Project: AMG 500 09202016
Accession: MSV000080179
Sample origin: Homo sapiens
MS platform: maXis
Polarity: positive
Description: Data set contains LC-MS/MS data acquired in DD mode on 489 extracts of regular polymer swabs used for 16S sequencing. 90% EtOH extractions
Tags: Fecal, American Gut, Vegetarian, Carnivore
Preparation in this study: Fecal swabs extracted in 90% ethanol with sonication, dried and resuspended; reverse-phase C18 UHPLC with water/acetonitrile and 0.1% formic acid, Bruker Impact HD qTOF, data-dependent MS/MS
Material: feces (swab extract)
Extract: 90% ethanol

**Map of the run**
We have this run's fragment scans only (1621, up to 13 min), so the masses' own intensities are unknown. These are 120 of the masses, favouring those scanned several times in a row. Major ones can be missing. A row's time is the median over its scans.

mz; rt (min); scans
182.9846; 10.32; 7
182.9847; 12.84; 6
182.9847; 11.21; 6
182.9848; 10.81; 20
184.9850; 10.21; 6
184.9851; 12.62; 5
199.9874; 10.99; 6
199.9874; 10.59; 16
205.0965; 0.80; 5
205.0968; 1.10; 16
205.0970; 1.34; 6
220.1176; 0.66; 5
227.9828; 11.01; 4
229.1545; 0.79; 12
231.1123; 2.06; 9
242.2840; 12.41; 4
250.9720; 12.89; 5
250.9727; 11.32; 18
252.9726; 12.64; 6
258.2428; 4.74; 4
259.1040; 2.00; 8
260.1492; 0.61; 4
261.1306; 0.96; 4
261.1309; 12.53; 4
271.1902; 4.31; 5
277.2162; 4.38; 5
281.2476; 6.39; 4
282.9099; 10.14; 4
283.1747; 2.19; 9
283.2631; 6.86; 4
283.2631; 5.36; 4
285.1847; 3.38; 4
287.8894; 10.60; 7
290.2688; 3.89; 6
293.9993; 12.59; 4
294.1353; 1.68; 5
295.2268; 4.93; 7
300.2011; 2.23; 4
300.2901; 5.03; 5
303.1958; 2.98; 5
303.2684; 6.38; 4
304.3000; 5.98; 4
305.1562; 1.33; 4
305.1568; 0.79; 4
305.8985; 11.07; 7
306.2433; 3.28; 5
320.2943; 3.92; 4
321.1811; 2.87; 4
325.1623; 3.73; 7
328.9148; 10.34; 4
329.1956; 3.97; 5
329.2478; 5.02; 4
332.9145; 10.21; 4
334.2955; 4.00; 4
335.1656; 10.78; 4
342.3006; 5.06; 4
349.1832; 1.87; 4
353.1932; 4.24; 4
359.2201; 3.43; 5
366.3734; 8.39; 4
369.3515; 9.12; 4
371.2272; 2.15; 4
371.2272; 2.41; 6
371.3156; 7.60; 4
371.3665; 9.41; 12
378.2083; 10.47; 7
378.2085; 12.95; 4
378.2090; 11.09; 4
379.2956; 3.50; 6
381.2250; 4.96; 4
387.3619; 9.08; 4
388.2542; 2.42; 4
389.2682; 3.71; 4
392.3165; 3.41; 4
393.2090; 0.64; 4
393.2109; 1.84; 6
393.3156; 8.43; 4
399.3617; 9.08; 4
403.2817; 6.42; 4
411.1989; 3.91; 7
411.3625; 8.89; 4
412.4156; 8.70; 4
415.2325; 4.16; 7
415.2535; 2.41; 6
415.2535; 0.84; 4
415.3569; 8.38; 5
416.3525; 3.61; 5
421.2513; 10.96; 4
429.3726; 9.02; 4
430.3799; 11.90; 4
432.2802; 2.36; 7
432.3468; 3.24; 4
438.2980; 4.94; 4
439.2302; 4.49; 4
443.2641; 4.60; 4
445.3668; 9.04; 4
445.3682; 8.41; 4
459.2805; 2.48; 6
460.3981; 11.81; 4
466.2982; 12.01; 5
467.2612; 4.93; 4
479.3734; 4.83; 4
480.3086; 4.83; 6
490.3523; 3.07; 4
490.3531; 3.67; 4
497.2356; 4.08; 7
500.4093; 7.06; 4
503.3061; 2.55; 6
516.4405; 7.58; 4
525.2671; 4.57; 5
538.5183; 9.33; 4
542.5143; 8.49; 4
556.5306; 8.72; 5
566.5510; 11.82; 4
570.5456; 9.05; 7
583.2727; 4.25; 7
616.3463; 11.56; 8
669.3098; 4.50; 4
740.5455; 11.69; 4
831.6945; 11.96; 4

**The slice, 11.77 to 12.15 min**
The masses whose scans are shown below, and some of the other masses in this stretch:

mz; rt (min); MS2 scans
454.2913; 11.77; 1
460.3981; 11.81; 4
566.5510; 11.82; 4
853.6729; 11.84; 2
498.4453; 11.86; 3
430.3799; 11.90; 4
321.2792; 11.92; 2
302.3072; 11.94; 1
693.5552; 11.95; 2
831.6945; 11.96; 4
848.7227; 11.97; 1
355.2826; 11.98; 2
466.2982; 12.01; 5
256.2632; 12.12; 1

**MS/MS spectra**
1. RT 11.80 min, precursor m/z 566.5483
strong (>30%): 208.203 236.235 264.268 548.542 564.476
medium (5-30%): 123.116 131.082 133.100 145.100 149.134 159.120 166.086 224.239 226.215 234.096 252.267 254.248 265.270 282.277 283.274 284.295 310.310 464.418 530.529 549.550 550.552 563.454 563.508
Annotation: Lipid: Cer 36:1;O2 (C36H71NO3, [M+H]+).
Peak assignments:
123.116: C9H15+
133.100: C10H13+
145.100: C11H13+
226.215: C14H28NO+
236.235: C16H30N+
252.267: C17H34N+
264.268: C18H34N+
282.277: C18H36NO+
310.310: C20H40NO+

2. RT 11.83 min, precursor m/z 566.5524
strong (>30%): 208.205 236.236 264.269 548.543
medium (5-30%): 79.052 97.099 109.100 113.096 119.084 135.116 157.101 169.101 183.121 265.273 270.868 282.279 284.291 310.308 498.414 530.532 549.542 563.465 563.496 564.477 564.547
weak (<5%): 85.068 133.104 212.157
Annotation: Tentative composition C36H72NO3+.

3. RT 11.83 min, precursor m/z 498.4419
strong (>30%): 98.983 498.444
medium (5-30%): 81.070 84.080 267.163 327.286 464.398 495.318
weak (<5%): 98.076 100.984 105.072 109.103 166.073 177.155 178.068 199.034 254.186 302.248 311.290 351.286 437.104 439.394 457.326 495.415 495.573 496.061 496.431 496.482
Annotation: Small ions: 84.080 C5H10N+. Often a marker: 84.080 (lysine or pipecolate immonium); isomers are possible.

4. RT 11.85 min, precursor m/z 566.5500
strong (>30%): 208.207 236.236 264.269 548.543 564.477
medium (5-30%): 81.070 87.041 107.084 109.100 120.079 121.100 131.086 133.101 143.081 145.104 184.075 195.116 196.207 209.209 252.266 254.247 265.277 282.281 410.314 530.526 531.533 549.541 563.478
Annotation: Ion formula C36H72NO3+; adduct and structure open.

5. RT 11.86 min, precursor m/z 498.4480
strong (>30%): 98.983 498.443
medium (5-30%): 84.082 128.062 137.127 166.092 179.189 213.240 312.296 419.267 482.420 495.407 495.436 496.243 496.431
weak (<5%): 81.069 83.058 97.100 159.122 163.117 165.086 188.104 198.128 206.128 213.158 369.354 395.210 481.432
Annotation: Small ions: 97.100 C7H13+, 81.069 C6H9+.

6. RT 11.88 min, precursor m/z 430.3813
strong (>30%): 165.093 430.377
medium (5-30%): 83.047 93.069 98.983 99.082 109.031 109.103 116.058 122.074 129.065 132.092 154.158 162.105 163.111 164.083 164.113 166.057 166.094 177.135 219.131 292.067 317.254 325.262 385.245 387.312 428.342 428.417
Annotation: Small ions: 163.111 C11H15O+, 154.158 C10H20N+, 129.065 C5H9N2O2+, 93.069 C7H9+.

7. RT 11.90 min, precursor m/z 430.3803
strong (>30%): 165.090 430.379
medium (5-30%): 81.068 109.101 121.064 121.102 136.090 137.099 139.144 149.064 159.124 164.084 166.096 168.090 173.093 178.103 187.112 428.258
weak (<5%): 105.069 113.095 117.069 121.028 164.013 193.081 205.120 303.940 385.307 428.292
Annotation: Small ions: 165.090 C10H13O2+, 121.064 C8H9O+, 109.101 C8H13+.

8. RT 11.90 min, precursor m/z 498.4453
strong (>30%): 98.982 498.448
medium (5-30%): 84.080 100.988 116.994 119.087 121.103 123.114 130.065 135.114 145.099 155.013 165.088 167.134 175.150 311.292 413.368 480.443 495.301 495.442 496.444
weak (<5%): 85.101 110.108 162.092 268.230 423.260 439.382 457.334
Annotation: Small ions: 130.065 C9H8N+, 85.101 C6H13+, 84.080 C5H10N+. Often a marker: 84.080 (lysine or pipecolate immonium); isomers are possible.

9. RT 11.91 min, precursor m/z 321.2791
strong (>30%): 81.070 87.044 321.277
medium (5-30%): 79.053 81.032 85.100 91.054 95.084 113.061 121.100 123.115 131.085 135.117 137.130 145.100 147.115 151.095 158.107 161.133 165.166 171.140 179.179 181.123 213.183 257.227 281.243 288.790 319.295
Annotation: A weak lead: FA 21:3, C21H36O2, [M+H]+.
Peak assignments:
81.032: C5H5O+
81.070: C6H9+
85.100: C6H13+
87.044: C4H7O2+
91.054: C7H7+
95.084: C7H11+
121.100: C9H13+
131.085: C10H11+
145.100: C11H13+
147.115: C11H15+
158.107: C12H14+•
179.179: C13H23+
213.183: C13H25O2+
321.277: C21H37O2+ precursor

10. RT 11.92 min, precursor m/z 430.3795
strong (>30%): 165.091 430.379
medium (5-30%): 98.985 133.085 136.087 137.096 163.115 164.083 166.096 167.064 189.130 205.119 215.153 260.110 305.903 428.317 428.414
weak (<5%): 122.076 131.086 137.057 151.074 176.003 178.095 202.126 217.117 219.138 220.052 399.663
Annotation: Small ions: 137.096 C9H13O+, 133.085 C6H13O3+.

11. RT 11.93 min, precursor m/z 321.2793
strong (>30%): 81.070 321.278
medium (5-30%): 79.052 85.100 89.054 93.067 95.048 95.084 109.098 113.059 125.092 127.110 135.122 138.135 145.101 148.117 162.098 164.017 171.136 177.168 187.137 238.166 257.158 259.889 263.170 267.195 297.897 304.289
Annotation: Tentatively pregnanediol, CC(O)C1CCC2C3CCC4CC(O)CCC4(C)C3CCC12C (C21H36O2, [M+H]+).

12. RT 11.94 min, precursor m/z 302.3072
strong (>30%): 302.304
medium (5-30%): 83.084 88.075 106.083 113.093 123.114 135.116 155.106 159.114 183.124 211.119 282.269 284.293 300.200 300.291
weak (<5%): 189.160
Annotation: Small ions: 88.075 C4H10NO+.

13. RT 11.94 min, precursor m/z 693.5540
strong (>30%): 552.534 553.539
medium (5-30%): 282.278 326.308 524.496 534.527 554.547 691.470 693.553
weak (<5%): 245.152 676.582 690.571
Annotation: Likely the lipid PE-Cer 35:0;O3 (C37H77N2O7P, [M+H]+).
Peak assignments:
245.152: C16H21O2+
282.278: C18H36NO+
552.534: C35H70NO3+
554.547: C35H72NO3+
693.553: C37H78N2O7P+ precursor

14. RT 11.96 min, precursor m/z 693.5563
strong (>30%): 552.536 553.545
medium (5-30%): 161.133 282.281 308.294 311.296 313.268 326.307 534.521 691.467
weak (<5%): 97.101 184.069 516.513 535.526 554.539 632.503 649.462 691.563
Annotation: Likely the lipid PE-Cer 35:0;O3 (C37H77N2O7P, [M+H]+).
Peak assignments:
97.101: C7H13+
308.294: C20H38NO+
516.513: C35H66NO+
534.521: C35H68NO2+

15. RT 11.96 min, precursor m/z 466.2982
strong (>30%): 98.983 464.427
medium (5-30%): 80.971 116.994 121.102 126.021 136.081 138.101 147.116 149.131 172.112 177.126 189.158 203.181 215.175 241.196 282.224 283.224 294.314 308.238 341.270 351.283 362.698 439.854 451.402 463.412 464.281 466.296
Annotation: Tentative composition C26H44NO4S+. Much of the strong signal is not assigned to this ion.

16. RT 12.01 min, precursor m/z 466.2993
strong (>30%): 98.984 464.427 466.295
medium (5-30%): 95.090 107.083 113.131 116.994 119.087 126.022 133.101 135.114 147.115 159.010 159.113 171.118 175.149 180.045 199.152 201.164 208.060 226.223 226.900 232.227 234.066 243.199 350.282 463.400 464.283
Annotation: Tentative composition C26H44NO4S+. Much of the strong signal is not assigned to this ion.

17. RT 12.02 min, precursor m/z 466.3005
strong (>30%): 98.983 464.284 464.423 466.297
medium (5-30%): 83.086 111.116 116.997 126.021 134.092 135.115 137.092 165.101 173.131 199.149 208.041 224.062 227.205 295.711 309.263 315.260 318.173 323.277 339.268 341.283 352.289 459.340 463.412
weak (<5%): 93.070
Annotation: Small ions: 173.131 C13H17+, 111.116 C8H15+, 83.086 C6H11+.

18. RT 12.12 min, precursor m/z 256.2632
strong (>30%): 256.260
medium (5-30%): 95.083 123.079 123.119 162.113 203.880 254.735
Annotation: Ion formula C16H34NO+; adduct and structure open. This scan alone may not settle the call.

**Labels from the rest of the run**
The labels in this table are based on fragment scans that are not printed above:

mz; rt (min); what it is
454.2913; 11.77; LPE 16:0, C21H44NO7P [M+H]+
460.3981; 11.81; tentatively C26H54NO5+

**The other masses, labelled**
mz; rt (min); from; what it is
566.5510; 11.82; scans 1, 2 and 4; Cer 36:1;O2, C36H71NO3 [M+H]+
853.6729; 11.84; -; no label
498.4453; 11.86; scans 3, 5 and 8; no label
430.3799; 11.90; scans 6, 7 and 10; no label
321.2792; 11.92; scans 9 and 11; tentatively FA 21:3, C21H36O2 [M+H]+
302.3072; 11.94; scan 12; no label
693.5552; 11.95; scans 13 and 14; likely PE-Cer 35:0;O3, C37H77N2O7P [M+H]+
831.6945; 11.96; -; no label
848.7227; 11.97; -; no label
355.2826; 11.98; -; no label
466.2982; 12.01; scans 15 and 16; tentatively C26H44NO4S+ (the spectrum may be mixed)
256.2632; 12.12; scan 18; probably C16H34NO+